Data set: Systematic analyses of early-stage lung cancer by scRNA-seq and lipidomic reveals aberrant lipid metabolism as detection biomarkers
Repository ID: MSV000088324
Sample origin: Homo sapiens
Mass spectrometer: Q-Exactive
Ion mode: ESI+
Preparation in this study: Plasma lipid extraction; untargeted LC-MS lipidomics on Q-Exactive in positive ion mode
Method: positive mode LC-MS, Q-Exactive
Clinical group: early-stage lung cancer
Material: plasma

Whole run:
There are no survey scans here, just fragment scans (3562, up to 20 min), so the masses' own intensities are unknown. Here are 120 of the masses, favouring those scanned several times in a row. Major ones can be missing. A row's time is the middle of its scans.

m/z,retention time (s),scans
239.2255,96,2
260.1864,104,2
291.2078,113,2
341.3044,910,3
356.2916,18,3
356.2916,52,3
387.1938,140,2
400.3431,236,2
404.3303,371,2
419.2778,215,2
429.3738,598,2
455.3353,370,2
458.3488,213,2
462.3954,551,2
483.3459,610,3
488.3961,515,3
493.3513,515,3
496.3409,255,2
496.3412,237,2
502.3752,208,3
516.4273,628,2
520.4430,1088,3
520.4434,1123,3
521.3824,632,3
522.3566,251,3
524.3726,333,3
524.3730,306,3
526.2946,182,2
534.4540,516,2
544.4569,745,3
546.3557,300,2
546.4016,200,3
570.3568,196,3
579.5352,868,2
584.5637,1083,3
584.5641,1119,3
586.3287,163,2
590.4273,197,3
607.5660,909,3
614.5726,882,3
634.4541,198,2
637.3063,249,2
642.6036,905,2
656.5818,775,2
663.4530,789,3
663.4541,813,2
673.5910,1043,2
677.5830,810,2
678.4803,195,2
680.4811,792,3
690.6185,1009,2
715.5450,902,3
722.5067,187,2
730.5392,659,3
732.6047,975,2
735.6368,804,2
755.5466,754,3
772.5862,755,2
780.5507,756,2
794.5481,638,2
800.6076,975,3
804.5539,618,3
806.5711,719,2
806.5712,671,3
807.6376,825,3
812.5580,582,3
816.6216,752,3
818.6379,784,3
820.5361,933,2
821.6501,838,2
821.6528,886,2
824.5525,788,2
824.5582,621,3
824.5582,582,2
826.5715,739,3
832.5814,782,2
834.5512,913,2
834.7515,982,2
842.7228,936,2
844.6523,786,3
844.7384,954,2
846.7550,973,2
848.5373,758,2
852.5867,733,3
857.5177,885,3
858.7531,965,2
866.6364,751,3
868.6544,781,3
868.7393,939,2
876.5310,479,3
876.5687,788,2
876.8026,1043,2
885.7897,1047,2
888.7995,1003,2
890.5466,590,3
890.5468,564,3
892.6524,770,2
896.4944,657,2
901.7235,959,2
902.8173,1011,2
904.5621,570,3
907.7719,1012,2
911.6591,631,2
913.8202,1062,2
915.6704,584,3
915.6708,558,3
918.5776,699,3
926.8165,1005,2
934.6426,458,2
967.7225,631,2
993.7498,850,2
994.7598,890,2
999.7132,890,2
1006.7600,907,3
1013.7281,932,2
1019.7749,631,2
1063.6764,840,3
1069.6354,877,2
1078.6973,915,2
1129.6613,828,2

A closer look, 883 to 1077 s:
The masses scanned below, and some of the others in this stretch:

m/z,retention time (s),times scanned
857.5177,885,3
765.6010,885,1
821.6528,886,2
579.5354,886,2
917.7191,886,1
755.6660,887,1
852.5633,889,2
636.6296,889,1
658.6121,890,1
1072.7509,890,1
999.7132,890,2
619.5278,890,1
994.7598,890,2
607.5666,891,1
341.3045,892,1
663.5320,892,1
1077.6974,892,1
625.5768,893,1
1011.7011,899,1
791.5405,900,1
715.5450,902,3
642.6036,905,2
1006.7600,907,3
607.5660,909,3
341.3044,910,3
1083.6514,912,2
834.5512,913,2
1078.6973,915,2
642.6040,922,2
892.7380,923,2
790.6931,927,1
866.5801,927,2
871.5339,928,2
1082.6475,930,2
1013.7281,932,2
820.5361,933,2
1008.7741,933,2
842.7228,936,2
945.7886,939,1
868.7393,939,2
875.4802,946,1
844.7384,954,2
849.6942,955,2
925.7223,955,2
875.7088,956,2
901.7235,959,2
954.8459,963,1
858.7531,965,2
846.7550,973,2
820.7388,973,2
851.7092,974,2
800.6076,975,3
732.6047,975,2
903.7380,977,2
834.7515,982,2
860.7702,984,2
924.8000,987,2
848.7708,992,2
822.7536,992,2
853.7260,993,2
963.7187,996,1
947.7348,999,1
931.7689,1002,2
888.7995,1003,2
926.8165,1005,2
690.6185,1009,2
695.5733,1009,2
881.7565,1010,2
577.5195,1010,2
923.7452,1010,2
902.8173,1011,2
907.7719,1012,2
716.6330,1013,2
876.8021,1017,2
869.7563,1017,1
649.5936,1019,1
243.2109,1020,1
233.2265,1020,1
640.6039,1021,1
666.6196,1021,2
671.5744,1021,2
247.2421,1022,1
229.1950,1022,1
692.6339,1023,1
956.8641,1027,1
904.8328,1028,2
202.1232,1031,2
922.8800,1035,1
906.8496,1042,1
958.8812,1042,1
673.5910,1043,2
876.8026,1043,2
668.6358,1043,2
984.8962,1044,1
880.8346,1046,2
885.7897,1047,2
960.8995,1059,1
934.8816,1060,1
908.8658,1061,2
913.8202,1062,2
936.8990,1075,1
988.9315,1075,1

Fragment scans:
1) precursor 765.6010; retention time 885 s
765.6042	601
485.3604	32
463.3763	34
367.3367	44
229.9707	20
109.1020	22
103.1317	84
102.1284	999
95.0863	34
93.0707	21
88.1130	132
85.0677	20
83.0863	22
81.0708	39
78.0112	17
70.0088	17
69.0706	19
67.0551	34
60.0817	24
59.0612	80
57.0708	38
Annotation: Ion formula probably C47H82NaO6+. This ion alone may not settle the call. Some main peaks are unassigned, so the spectrum may be mixed.

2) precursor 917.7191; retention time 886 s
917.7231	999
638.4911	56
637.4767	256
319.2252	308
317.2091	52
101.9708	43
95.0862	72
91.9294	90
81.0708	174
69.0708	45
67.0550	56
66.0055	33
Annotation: Ion formula probably C57H98NaO7+.
Annotated peaks:
67.0550 = C5H7+
69.0708 = C5H9+
81.0708 = C6H9+
95.0862 = C7H11+
317.2091 = C18H30NaO3+
319.2252 = C18H32NaO3+
917.7231 = C57H98NaO7+ precursor

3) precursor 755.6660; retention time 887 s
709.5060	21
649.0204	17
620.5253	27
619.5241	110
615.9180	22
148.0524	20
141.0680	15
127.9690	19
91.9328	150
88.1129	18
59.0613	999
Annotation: Ion formula probably C48H87N2O4+. This ion alone may not settle the call.
Annotated peaks:
59.0613 = C2H7N2+

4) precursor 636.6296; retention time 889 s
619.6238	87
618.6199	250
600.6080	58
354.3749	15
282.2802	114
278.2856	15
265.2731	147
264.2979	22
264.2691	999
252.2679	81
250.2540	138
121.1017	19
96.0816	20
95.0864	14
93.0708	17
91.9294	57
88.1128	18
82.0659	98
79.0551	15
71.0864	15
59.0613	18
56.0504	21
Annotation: Level 3: Cer 18:1;O2/23:0 | C41H81NO3 | [M+H]+.
Annotated peaks:
82.0659 = C5H8N+
250.2540 = C17H32N+
264.2691 = C18H34N+
282.2802 = C18H36NO+
600.6080 = C41H78NO+ (loss of 2 H2O)
618.6199 = C41H80NO2+ (loss of H2O)

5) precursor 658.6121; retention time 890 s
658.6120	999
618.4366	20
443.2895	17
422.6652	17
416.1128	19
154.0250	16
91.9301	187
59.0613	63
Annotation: Comes out with scan 4, and the two masses fit one molecule, C41H81NO3, as [M+H]+ there and [M+Na]+ here. So this ion is probably C41H81NNaO3+.

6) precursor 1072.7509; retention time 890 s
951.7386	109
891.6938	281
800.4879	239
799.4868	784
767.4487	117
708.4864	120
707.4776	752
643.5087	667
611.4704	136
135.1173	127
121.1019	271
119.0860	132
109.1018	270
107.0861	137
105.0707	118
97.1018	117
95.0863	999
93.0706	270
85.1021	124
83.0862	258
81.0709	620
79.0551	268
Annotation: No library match. No confident formula. Fragments with one fitting formula: 135.1173 C10H15+, 121.1019 C9H13+, 119.0860 C9H11+, 109.1018 C8H13+, 107.0861 C8H11+, 105.0707 C8H9+, 97.1018 C7H13+, 95.0863 C7H11+, 93.0706 C7H9+, 85.1021 C6H13+, 83.0862 C6H11+, 81.0709 C6H9+, 79.0551 C6H7+.

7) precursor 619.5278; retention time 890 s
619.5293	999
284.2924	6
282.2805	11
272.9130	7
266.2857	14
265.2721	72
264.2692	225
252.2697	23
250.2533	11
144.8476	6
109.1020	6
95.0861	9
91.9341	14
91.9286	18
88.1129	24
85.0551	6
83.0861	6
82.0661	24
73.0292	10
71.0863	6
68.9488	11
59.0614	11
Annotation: Composition C37H72NaO5+; not identified further. This ion alone may not settle the call.

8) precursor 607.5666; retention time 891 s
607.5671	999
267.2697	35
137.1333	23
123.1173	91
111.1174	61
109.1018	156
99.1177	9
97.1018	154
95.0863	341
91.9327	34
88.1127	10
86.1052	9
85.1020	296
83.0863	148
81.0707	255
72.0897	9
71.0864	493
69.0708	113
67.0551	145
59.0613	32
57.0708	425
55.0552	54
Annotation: Likely formula C39H76O5 ([M+H-H2O]+, ion C39H75O4+).
Annotated peaks:
55.0552 = C4H7+
57.0708 = C4H9+
67.0551 = C5H7+
69.0708 = C5H9+
71.0864 = C5H11+
81.0707 = C6H9+
83.0863 = C6H11+
85.1020 = C6H13+
95.0863 = C7H11+
97.1018 = C7H13+
109.1018 = C8H13+
111.1174 = C8H15+
123.1173 = C9H15+
137.1333 = C10H17+
267.2697 = C18H35O+
607.5671 = C39H75O4+ precursor

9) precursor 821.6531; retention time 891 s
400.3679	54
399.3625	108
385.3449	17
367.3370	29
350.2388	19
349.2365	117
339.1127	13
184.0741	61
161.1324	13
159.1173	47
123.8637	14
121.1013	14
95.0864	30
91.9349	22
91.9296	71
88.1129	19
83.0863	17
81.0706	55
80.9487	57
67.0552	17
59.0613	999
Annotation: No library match. No confident formula. Fragments with one fitting formula: 81.0706 C6H9+, 59.0613 C2H7N2+.

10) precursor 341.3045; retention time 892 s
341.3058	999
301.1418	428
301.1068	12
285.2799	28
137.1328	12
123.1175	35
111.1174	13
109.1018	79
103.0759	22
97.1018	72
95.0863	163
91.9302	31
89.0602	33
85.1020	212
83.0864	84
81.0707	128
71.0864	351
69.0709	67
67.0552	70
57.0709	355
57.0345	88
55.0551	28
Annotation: Ion formula probably C21H41O3+. May be an in-source fragment.
Annotated peaks:
55.0551 = C4H7+
57.0345 = C3H5O+
57.0709 = C4H9+
67.0552 = C5H7+
69.0709 = C5H9+
71.0864 = C5H11+
81.0707 = C6H9+
83.0864 = C6H11+
85.1020 = C6H13+
95.0863 = C7H11+
97.1018 = C7H13+
103.0759 = C5H11O2+
109.1018 = C8H13+
123.1175 = C9H15+
285.2799 = C18H37O2+ (loss of C3H4O)
341.3058 = C21H41O3+ precursor

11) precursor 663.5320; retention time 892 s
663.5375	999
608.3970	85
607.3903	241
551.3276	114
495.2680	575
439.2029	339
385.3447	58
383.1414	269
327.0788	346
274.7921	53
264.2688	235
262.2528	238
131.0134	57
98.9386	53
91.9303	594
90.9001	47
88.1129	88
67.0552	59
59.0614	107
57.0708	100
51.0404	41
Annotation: Ion formula probably C39H76KO5+. This ion alone may not settle the call. Some main peaks are unassigned, so the spectrum may be mixed.

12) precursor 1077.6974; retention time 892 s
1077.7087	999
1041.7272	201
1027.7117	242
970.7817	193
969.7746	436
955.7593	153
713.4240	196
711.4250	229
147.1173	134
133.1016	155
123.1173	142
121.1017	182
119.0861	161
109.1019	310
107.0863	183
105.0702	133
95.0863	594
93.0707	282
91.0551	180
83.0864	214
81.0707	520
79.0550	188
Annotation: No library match. No confident formula. Losses from the precursor: HCl to 1041.7272. Fragments with one fitting formula: 147.1173 C11H15+, 133.1016 C10H13+, 123.1173 C9H15+, 121.1017 C9H13+, 119.0861 C9H11+, 109.1019 C8H13+, 107.0863 C8H11+, 105.0702 C8H9+, 95.0863 C7H11+, 93.0707 C7H9+, 91.0551 C7H7+, 83.0864 C6H11+, 81.0707 C6H9+, 79.0550 C6H7+. Often a marker: 91.0551 (benzyl or tropylium); isomers are possible.

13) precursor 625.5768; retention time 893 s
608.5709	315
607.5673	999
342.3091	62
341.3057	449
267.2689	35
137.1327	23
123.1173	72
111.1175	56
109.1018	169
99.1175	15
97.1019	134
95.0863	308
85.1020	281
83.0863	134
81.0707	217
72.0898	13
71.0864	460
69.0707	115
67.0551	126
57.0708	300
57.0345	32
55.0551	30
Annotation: Elutes with scan 8, and together they fit one molecule, C39H76O5, as [M+H-H2O]+ there and [M+H]+ here. C39H76O5, [M+H]+: DG 18:0_18:0 or an isomer (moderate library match).
Annotated peaks:
55.0551 = C4H7+
57.0708 = C4H9+
67.0551 = C5H7+
69.0707 = C5H9+
71.0864 = C5H11+
81.0707 = C6H9+
83.0863 = C6H11+
85.1020 = C6H13+
95.0863 = C7H11+
97.1019 = C7H13+
99.1175 = C7H15+
109.1018 = C8H13+
111.1175 = C8H15+
123.1173 = C9H15+
137.1327 = C10H17+
267.2689 = C18H35O+
341.3057 = C21H41O3+
607.5673 = C39H75O4+ (loss of H2O)

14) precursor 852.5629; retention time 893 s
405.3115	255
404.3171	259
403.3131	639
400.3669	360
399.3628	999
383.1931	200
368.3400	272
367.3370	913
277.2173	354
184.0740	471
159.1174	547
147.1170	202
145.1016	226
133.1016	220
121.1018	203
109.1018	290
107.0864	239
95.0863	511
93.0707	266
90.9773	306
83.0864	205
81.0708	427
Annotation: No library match. No confident formula. Fragments with one fitting formula: 159.1174 C12H15+, 147.1170 C11H15+, 145.1016 C11H13+, 133.1016 C10H13+, 121.1018 C9H13+, 109.1018 C8H13+, 107.0864 C8H11+, 95.0863 C7H11+, 93.0707 C7H9+, 83.0864 C6H11+, 81.0708 C6H9+.

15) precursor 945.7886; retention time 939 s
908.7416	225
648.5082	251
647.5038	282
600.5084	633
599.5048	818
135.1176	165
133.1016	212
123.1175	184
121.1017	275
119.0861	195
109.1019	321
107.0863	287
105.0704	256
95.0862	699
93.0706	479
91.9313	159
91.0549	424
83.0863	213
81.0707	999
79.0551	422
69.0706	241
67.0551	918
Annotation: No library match. No confident formula. Fragments with one fitting formula: 135.1176 C10H15+, 133.1016 C10H13+, 123.1175 C9H15+, 121.1017 C9H13+, 119.0861 C9H11+, 109.1019 C8H13+, 107.0863 C8H11+, 105.0704 C8H9+, 95.0862 C7H11+, 93.0706 C7H9+, 91.0549 C7H7+, 83.0863 C6H11+, 81.0707 C6H9+, 79.0551 C6H7+, 69.0706 C5H9+, 67.0551 C5H7+. Often a marker: 91.0549 (benzyl or tropylium); isomers are possible.

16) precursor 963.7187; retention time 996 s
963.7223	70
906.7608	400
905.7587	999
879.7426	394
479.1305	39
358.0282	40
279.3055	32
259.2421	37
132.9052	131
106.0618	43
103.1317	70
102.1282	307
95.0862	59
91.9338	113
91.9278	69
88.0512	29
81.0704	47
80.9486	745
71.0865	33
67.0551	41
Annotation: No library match. No confident formula. Fragments with one fitting formula: 102.1282 C6H16N+, 95.0862 C7H11+.

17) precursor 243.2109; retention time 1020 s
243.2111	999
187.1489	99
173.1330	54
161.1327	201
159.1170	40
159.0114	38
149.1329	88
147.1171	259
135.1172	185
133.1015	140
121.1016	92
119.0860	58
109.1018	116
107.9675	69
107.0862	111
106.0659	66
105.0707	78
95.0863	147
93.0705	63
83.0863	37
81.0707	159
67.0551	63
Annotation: Composition C18H27+; not identified further.
Annotated peaks:
67.0551 = C5H7+
81.0707 = C6H9+
83.0863 = C6H11+
93.0705 = C7H9+
95.0863 = C7H11+
105.0707 = C8H9+
107.0862 = C8H11+
109.1018 = C8H13+
119.0860 = C9H11+
121.1016 = C9H13+
133.1015 = C10H13+
135.1172 = C10H15+
147.1171 = C11H15+ (loss of C7H12)
149.1329 = C11H17+ (loss of C7H10)
159.1170 = C12H15+ (loss of C6H12)
161.1327 = C12H17+ (loss of C6H10)
173.1330 = C13H17+ (loss of C5H10)
187.1489 = C14H19+ (loss of C4H8)
243.2111 = C18H27+ precursor

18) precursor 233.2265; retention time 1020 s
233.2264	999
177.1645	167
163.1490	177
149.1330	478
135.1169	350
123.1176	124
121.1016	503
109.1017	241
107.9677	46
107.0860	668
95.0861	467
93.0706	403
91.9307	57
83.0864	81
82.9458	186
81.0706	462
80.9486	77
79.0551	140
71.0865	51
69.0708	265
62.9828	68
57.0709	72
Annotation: Composition C17H29+; not identified further.
Candidates for C17H30O [M+H-H2O]+, with the chance of each:
heptadeca-7,9,12-trien-6-ol, CCCCC=CCC=CC=CC(O)CCCCC, p=0.11
C=CCCCCCC(O)C=CC=CCCCCC (in silico), p=0.04
something else, p=0.85
Annotated peaks:
57.0709 = C4H9+
69.0708 = C5H9+
71.0865 = C5H11+
79.0551 = C6H7+
81.0706 = C6H9+
83.0864 = C6H11+
93.0706 = C7H9+
95.0861 = C7H11+
107.0860 = C8H11+
109.1017 = C8H13+
121.1016 = C9H13+
123.1176 = C9H15+
135.1169 = C10H15+ (loss of C7H14)
149.1330 = C11H17+ (loss of C6H12)
163.1490 = C12H19+ (loss of C5H10)
177.1645 = C13H21+ (loss of C4H8)
233.2264 = C17H29+ precursor

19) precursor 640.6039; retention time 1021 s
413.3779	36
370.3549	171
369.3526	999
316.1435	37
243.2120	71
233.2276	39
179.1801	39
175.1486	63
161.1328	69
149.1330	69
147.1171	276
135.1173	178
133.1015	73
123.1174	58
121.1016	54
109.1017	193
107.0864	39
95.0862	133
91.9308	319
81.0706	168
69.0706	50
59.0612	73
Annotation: Level 3: CE 16:1 | C43H74O2 | [M+NH4]+. The chain is known only by its carbons and double bonds.
Annotated peaks:
69.0706 = C5H9+
81.0706 = C6H9+
95.0862 = C7H11+
109.1017 = C8H13+
121.1016 = C9H13+
123.1174 = C9H15+
133.1015 = C10H13+
135.1173 = C10H15+
147.1171 = C11H15+
149.1330 = C11H17+
161.1328 = C12H17+
175.1486 = C13H19+
243.2120 = C18H27+
369.3526 = C27H45+

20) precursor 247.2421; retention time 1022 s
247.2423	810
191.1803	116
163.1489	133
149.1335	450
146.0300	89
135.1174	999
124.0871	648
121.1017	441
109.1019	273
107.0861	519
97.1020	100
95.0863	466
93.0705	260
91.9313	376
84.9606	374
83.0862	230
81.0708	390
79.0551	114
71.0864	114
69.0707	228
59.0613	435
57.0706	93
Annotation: Composition C18H31+; not identified further.
Annotated peaks:
57.0706 = C4H9+
69.0707 = C5H9+
71.0864 = C5H11+
79.0551 = C6H7+
81.0708 = C6H9+
83.0862 = C6H11+
93.0705 = C7H9+
95.0863 = C7H11+
97.1020 = C7H13+
107.0861 = C8H11+
109.1019 = C8H13+
121.1017 = C9H13+
135.1174 = C10H15+
149.1335 = C11H17+ (loss of C7H14)
163.1489 = C12H19+ (loss of C6H12)
191.1803 = C14H23+ (loss of C4H8)
247.2423 = C18H31+ precursor

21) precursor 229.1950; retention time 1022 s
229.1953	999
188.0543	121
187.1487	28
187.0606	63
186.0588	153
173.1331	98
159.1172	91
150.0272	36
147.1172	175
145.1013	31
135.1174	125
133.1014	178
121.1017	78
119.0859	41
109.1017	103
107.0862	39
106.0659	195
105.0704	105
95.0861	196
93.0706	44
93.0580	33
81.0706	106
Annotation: Composition C17H25+; not identified further.
Annotated peaks:
81.0706 = C6H9+
93.0706 = C7H9+
95.0861 = C7H11+
105.0704 = C8H9+
107.0862 = C8H11+
109.1017 = C8H13+
119.0859 = C9H11+
121.1017 = C9H13+
133.1014 = C10H13+ (loss of C7H12)
135.1174 = C10H15+ (loss of C7H10)
145.1013 = C11H13+ (loss of C6H12)
147.1172 = C11H15+ (loss of C6H10)
159.1172 = C12H15+ (loss of C5H10)
173.1331 = C13H17+ (loss of C4H8)
187.1487 = C14H19+ (loss of C3H6)
229.1953 = C17H25+ precursor

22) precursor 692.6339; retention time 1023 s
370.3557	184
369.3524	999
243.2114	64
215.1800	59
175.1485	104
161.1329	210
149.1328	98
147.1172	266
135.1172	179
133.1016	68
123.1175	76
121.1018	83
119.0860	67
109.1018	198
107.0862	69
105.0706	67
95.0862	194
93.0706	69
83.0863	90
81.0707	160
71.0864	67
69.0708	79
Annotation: Level 3: CE 20:3 | C47H78O2 | [M+NH4]+.
Annotated peaks:
69.0708 = C5H9+
71.0864 = C5H11+
81.0707 = C6H9+
83.0863 = C6H11+
93.0706 = C7H9+
95.0862 = C7H11+
105.0706 = C8H9+
107.0862 = C8H11+
109.1018 = C8H13+
119.0860 = C9H11+
121.1018 = C9H13+
123.1175 = C9H15+
133.1016 = C10H13+
135.1172 = C10H15+
147.1172 = C11H15+
149.1328 = C11H17+
161.1329 = C12H17+
175.1485 = C13H19+
215.1800 = C16H23+
243.2114 = C18H27+
369.3524 = C27H45+

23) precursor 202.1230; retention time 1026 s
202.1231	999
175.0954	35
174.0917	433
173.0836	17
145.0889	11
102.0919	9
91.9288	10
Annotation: Composition C13H16NO+; not identified further.
Annotated peaks:
174.0917 = C11H12NO+ (loss of C2H4)
202.1231 = C13H16NO+ precursor

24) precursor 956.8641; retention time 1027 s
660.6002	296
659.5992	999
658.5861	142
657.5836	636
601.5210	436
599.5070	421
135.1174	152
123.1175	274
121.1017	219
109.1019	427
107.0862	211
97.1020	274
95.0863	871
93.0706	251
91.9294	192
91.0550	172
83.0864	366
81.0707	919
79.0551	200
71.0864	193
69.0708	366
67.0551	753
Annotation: Composition C61H114NO6+; not identified further.
Annotated peaks:
67.0551 = C5H7+
69.0708 = C5H9+
71.0864 = C5H11+
79.0551 = C6H7+
81.0707 = C6H9+
83.0864 = C6H11+
91.0550 = C7H7+
93.0706 = C7H9+
95.0863 = C7H11+
97.1020 = C7H13+
107.0862 = C8H11+
109.1019 = C8H13+
121.1017 = C9H13+
123.1175 = C9H15+
135.1174 = C10H15+
599.5070 = C39H67O4+
601.5210 = C39H69O4+
657.5836 = C43H77O4+
659.5992 = C43H79O4+

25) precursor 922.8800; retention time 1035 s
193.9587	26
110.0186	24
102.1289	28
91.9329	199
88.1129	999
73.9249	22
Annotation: Ion formula probably C58H116NO6+. Class: Glycerolipids.

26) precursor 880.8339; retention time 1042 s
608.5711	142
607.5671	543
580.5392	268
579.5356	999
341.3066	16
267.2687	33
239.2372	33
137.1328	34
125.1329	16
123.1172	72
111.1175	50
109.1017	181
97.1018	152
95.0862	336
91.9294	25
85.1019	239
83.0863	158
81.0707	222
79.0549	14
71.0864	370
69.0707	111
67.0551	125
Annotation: [M+NH4]+ of TG 52:0, C55H106O6 (rule-based lipid annotation).
Annotated peaks:
67.0551 = C5H7+
69.0707 = C5H9+
71.0864 = C5H11+
81.0707 = C6H9+
83.0863 = C6H11+
85.1019 = C6H13+
95.0862 = C7H11+
97.1018 = C7H13+
109.1017 = C8H13+
111.1175 = C8H15+
123.1172 = C9H15+
579.5356 = C37H71O4+
607.5671 = C39H75O4+

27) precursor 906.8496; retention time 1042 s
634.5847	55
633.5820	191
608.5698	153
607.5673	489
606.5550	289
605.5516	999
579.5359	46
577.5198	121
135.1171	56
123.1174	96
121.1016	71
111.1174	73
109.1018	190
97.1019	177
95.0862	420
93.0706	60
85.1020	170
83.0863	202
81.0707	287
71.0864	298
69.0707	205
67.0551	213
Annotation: triacylglycerol; TG 54:1; C57H108O6; [M+NH4]+.
Annotated peaks:
67.0551 = C5H7+
69.0707 = C5H9+
71.0864 = C5H11+
81.0707 = C6H9+
83.0863 = C6H11+
85.1020 = C6H13+
93.0706 = C7H9+
95.0862 = C7H11+
97.1019 = C7H13+
109.1018 = C8H13+
111.1174 = C8H15+
121.1016 = C9H13+
123.1174 = C9H15+
135.1171 = C10H15+
577.5198 = C37H69O4+
579.5359 = C37H71O4+
605.5516 = C39H73O4+
607.5673 = C39H75O4+
633.5820 = C41H77O4+

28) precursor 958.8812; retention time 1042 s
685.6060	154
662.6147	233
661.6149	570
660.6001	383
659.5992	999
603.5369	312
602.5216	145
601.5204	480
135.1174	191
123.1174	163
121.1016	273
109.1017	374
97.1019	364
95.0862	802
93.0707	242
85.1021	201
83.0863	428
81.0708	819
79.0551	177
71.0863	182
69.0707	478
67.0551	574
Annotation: Composition C61H116NO6+; not identified further. Class: Glycerolipids.
Annotated peaks:
67.0551 = C5H7+
69.0707 = C5H9+
71.0863 = C5H11+
79.0551 = C6H7+
81.0708 = C6H9+
83.0863 = C6H11+
85.1021 = C6H13+
93.0707 = C7H9+
95.0862 = C7H11+
97.1019 = C7H13+
109.1017 = C8H13+
121.1016 = C9H13+
123.1174 = C9H15+
135.1174 = C10H15+
601.5204 = C39H69O4+
603.5369 = C39H71O4+
659.5992 = C43H79O4+
661.6149 = C43H81O4+
662.6147 = C42H80NO4+
685.6060 = C44H79NO4+•

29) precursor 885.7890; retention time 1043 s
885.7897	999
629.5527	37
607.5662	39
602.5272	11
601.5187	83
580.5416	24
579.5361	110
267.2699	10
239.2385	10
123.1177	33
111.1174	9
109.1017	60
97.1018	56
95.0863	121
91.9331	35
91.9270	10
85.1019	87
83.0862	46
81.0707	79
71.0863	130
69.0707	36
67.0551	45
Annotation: Elutes with scan 26, and together they fit one molecule, C55H106O6, as [M+NH4]+ there and [M+Na]+ here. So this ion is probably C55H106NaO6+.
Annotated peaks:
67.0551 = C5H7+
69.0707 = C5H9+
71.0863 = C5H11+
81.0707 = C6H9+
83.0862 = C6H11+
85.1019 = C6H13+
95.0863 = C7H11+
97.1018 = C7H13+
109.1017 = C8H13+
111.1174 = C8H15+
123.1177 = C9H15+
239.2385 = C16H31O+
267.2699 = C18H35O+
601.5187 = C37H70NaO4+
629.5527 = C39H74NaO4+
885.7897 = C55H106NaO6+ precursor

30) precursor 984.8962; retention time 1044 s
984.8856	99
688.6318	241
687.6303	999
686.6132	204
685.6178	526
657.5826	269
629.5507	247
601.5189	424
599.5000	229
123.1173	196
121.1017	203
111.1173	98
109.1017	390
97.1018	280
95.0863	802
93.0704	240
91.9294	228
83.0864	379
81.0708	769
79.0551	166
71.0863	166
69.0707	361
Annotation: Composition C63H118NO6+; not identified further.
Annotated peaks:
69.0707 = C5H9+
71.0863 = C5H11+
79.0551 = C6H7+
81.0708 = C6H9+
83.0864 = C6H11+
93.0704 = C7H9+
95.0863 = C7H11+
97.1018 = C7H13+
109.1017 = C8H13+
111.1173 = C8H15+
121.1017 = C9H13+
123.1173 = C9H15+
601.5189 = C39H69O4+
629.5507 = C41H73O4+
657.5826 = C43H77O4+
685.6178 = C45H81O4+
686.6132 = C44H80NO4+
687.6303 = C45H83O4+

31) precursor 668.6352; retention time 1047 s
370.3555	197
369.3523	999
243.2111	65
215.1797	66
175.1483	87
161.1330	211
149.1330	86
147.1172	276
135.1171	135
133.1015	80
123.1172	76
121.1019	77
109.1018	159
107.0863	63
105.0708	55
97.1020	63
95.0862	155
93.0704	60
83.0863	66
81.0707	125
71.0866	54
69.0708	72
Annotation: Fragments are those of a cholesteryl ester. Mass fits CE 18:1, C45H78O2, as [M+NH4]+.
Annotated peaks:
69.0708 = C5H9+
71.0866 = C5H11+
81.0707 = C6H9+
83.0863 = C6H11+
93.0704 = C7H9+
95.0862 = C7H11+
97.1020 = C7H13+
105.0708 = C8H9+
107.0863 = C8H11+
109.1018 = C8H13+
121.1019 = C9H13+
123.1172 = C9H15+
133.1015 = C10H13+
135.1171 = C10H15+
147.1172 = C11H15+
149.1330 = C11H17+
161.1330 = C12H17+
175.1483 = C13H19+
215.1797 = C16H23+
243.2111 = C18H27+
369.3523 = C27H45+

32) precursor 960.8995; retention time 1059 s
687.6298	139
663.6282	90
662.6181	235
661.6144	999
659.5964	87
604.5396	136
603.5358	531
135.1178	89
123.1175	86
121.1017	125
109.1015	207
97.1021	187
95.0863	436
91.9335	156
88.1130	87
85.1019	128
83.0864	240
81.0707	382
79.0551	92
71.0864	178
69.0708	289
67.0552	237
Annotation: Lipid: TG 58:2 (C61H114O6, [M+NH4]+).
Annotated peaks:
67.0552 = C5H7+
69.0708 = C5H9+
71.0864 = C5H11+
79.0551 = C6H7+
81.0707 = C6H9+
83.0864 = C6H11+
85.1019 = C6H13+
88.1130 = C5H14N+
95.0863 = C7H11+
97.1021 = C7H13+
109.1015 = C8H13+
121.1017 = C9H13+
123.1175 = C9H15+
135.1178 = C10H15+
603.5358 = C39H71O4+
659.5964 = C43H79O4+
661.6144 = C43H81O4+
663.6282 = C43H83O4+
687.6298 = C45H83O4+

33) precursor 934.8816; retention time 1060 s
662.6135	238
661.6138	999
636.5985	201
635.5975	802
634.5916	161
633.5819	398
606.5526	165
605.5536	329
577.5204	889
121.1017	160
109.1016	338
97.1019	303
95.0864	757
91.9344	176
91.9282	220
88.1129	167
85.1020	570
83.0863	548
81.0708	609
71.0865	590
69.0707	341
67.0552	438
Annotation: Composition C59H116NO6+; not identified further. Class: Glycerolipids.
Annotated peaks:
67.0552 = C5H7+
69.0707 = C5H9+
71.0865 = C5H11+
81.0708 = C6H9+
83.0863 = C6H11+
85.1020 = C6H13+
95.0864 = C7H11+
97.1019 = C7H13+
109.1016 = C8H13+
121.1017 = C9H13+
577.5204 = C37H69O4+
605.5536 = C39H73O4+
606.5526 = C38H72NO4+
633.5819 = C41H77O4+
635.5975 = C41H79O4+
661.6138 = C43H81O4+
662.6135 = C42H80NO4+

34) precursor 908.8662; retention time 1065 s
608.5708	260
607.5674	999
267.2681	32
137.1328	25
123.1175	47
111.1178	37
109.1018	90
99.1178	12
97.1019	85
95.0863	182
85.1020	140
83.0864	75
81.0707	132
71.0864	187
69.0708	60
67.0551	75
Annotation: Level 3: TG 54:0 | C57H110O6 | [M+NH4]+.
Annotated peaks:
67.0551 = C5H7+
69.0708 = C5H9+
71.0864 = C5H11+
81.0707 = C6H9+
83.0864 = C6H11+
85.1020 = C6H13+
95.0863 = C7H11+
97.1019 = C7H13+
109.1018 = C8H13+
123.1175 = C9H15+
607.5674 = C39H75O4+

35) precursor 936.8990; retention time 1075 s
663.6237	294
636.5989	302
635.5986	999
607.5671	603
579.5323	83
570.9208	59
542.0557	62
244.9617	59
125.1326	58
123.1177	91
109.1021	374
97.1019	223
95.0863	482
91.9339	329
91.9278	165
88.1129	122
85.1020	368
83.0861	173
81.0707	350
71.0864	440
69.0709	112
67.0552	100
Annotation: Composition C59H118NO6+; not identified further.
Annotated peaks:
67.0552 = C5H7+
69.0709 = C5H9+
71.0864 = C5H11+
81.0707 = C6H9+
83.0861 = C6H11+
85.1020 = C6H13+
95.0863 = C7H11+
97.1019 = C7H13+
109.1021 = C8H13+
123.1177 = C9H15+
125.1326 = C9H17+
607.5671 = C39H75O4+
635.5986 = C41H79O4+

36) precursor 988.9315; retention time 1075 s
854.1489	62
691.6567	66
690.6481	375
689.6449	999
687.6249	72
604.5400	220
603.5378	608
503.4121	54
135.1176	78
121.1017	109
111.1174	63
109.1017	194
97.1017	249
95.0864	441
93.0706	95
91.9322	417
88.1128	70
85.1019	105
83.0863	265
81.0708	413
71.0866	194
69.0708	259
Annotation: Lipid: TG 60:2 (C63H118O6, [M+NH4]+).
Annotated peaks:
69.0708 = C5H9+
71.0866 = C5H11+
81.0708 = C6H9+
83.0863 = C6H11+
85.1019 = C6H13+
88.1128 = C5H14N+
93.0706 = C7H9+
95.0864 = C7H11+
97.1017 = C7H13+
109.1017 = C8H13+
111.1174 = C8H15+
121.1017 = C9H13+
135.1176 = C10H15+
503.4121 = C32H55O4+
603.5378 = C39H71O4+
689.6449 = C45H85O4+

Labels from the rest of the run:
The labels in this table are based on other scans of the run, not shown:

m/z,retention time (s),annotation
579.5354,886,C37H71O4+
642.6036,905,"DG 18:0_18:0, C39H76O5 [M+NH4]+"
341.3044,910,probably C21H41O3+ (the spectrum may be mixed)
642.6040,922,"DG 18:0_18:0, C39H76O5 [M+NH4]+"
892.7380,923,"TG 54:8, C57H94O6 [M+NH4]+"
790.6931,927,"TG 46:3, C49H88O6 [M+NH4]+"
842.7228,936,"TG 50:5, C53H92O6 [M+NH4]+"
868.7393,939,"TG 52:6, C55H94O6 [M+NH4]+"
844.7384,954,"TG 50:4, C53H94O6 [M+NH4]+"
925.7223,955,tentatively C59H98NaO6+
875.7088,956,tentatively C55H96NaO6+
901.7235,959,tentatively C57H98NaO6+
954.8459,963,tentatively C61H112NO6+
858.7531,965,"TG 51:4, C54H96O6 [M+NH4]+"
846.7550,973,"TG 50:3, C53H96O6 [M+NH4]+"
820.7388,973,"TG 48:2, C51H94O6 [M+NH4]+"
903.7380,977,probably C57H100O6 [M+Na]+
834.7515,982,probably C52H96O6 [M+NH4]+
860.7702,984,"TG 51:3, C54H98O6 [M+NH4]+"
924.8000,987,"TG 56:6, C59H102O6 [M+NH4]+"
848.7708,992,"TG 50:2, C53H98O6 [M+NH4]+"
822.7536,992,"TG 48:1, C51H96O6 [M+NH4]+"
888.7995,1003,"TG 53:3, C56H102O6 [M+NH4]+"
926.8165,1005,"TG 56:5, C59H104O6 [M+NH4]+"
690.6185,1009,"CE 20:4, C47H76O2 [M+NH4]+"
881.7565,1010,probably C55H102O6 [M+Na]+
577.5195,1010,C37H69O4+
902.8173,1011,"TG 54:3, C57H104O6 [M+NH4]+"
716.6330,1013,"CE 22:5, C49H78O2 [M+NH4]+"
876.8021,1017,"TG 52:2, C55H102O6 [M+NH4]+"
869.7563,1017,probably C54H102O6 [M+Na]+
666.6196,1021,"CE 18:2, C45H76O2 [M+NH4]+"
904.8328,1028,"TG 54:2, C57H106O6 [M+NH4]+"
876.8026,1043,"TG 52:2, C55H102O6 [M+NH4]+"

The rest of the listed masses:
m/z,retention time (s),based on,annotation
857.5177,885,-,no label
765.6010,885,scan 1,tentatively C47H82NaO6+ (the spectrum may be mixed)
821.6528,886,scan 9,no label
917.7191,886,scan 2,tentatively C57H98NaO7+
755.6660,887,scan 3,tentatively C48H87N2O4+
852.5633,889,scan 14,no label
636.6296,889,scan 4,"Cer 18:1;O2/23:0, C41H81NO3 [M+H]+"
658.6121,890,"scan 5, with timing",probably [M+Na]+ of the molecule that gives 636.6296 (Cer 18:1;O2/23:0)
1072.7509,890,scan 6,no label
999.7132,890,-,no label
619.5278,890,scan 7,probably C37H72NaO5+
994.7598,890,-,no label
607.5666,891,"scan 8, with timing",probably [M+H-H2O]+ of the molecule that gives 625.5768 (tentatively DG 18:0_18:0 or an isomer)
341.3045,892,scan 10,tentatively C21H41O3+
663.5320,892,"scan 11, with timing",probably [M+K]+ of the molecule that gives 625.5768 (tentatively DG 18:0_18:0 or an isomer)
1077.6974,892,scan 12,no label
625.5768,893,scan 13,"tentatively DG 18:0_18:0 or an isomer, C39H76O5 [M+H]+"
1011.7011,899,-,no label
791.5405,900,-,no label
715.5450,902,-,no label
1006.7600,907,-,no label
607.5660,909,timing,probably [M+H-H2O]+ of the molecule that gives 642.6036 (DG 18:0_18:0)
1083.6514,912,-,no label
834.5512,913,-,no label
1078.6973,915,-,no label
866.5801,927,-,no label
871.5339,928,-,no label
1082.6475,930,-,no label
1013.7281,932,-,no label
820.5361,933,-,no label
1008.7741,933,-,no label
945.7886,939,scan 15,no label
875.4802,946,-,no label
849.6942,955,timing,probably [M+Na]+ of the molecule that gives 844.7384 (TG 50:4)
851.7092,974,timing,probably [M+Na]+ of the molecule that gives 846.7550 (TG 50:3)
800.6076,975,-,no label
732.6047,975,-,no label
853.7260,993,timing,probably [M+Na]+ of the molecule that gives 848.7708 (TG 50:2)
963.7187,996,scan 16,no label
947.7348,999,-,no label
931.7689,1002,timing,probably [M+Na]+ of the molecule that gives 926.8165 (TG 56:5)
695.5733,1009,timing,probably [M+Na]+ of the molecule that gives 690.6185 (CE 20:4)
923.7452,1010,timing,probably [M+K]+ of the molecule that gives 902.8173 (TG 54:3)
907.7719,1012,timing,probably [M+Na]+ of the molecule that gives 902.8173 (TG 54:3)
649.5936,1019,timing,probably [M+H]+ of the molecule that gives 666.6196 (CE 18:2)
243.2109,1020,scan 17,C18H27+
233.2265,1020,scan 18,C17H29+
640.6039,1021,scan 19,"CE 16:1, C43H74O2 [M+NH4]+"
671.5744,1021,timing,probably [M+Na]+ of the molecule that gives 666.6196 (CE 18:2)
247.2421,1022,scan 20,C18H31+
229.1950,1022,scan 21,C17H25+
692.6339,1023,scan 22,"CE 20:3, C47H78O2 [M+NH4]+"
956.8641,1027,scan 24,C61H114NO6+
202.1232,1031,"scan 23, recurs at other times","C13H16NO+ (perhaps background, or a peak's tail)"
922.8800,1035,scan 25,tentatively C58H116NO6+
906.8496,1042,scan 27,"TG 54:1, C57H108O6 [M+NH4]+"
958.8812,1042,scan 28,C61H116NO6+
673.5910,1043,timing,probably [M+Na]+ of the molecule that gives 668.6358 (CE 18:1)
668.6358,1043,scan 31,"CE 18:1, C45H78O2 [M+NH4]+"
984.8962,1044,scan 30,C63H118NO6+
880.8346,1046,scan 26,"TG 52:0, C55H106O6 [M+NH4]+"
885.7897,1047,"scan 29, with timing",probably [M+Na]+ of the molecule that gives 880.8346 (TG 52:0)
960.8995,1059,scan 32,"TG 58:2, C61H114O6 [M+NH4]+"
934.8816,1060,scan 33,C59H116NO6+
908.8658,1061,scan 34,"TG 54:0, C57H110O6 [M+NH4]+"
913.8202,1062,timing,probably [M+Na]+ of the molecule that gives 908.8658 (TG 54:0)
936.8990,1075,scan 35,C59H118NO6+
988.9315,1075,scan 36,"TG 60:2, C63H118O6 [M+NH4]+"

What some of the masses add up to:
- At 889 s, 2 masses probably come from one molecule, Cer 18:1;O2/23:0 (C41H81NO3): 636.6296 [M+H]+ and 658.6121 [M+Na]+.
- At 893 s, 3 masses probably come from one molecule, tentatively DG 18:0_18:0 or an isomer (C39H76O5): 625.5768 [M+H]+, 663.5320 [M+K]+ and 607.5666 [M+H-H2O]+.
- At 905 s, 2 masses probably come from one molecule, DG 18:0_18:0 (C39H76O5): 642.6036 [M+NH4]+ and 607.5660 [M+H-H2O]+.
- At 954 s, 2 masses probably come from one molecule, TG 50:4 (C53H94O6): 844.7384 [M+NH4]+ and 849.6942 [M+Na]+.
- At 973 s, 2 masses probably come from one molecule, TG 50:3 (C53H96O6): 846.7550 [M+NH4]+ and 851.7092 [M+Na]+.
- At 992 s, 2 masses probably come from one molecule, TG 50:2 (C53H98O6): 848.7708 [M+NH4]+ and 853.7260 [M+Na]+.
- At 1005 s, 2 masses probably come from one molecule, TG 56:5 (C59H104O6): 926.8165 [M+NH4]+ and 931.7689 [M+Na]+.
- At 1009 s, 2 masses probably come from one molecule, CE 20:4 (C47H76O2): 690.6185 [M+NH4]+ and 695.5733 [M+Na]+.
- At 1011 s, 3 masses probably come from one molecule, TG 54:3 (C57H104O6): 902.8173 [M+NH4]+, 907.7719 [M+Na]+ and 923.7452 [M+K]+.
- At 1021 s, 3 masses probably come from one molecule, CE 18:2 (C45H76O2): 666.6196 [M+NH4]+, 649.5936 [M+H]+ and 671.5744 [M+Na]+.
- At 1043 s, 2 masses probably come from one molecule, CE 18:1 (C45H78O2): 668.6358 [M+NH4]+ and 673.5910 [M+Na]+.
- At 1046 s, 2 masses probably come from one molecule, TG 52:0 (C55H106O6): 880.8346 [M+NH4]+ and 885.7897 [M+Na]+.
- At 1061 s, 2 masses probably come from one molecule, TG 54:0 (C57H110O6): 908.8658 [M+NH4]+ and 913.8202 [M+Na]+.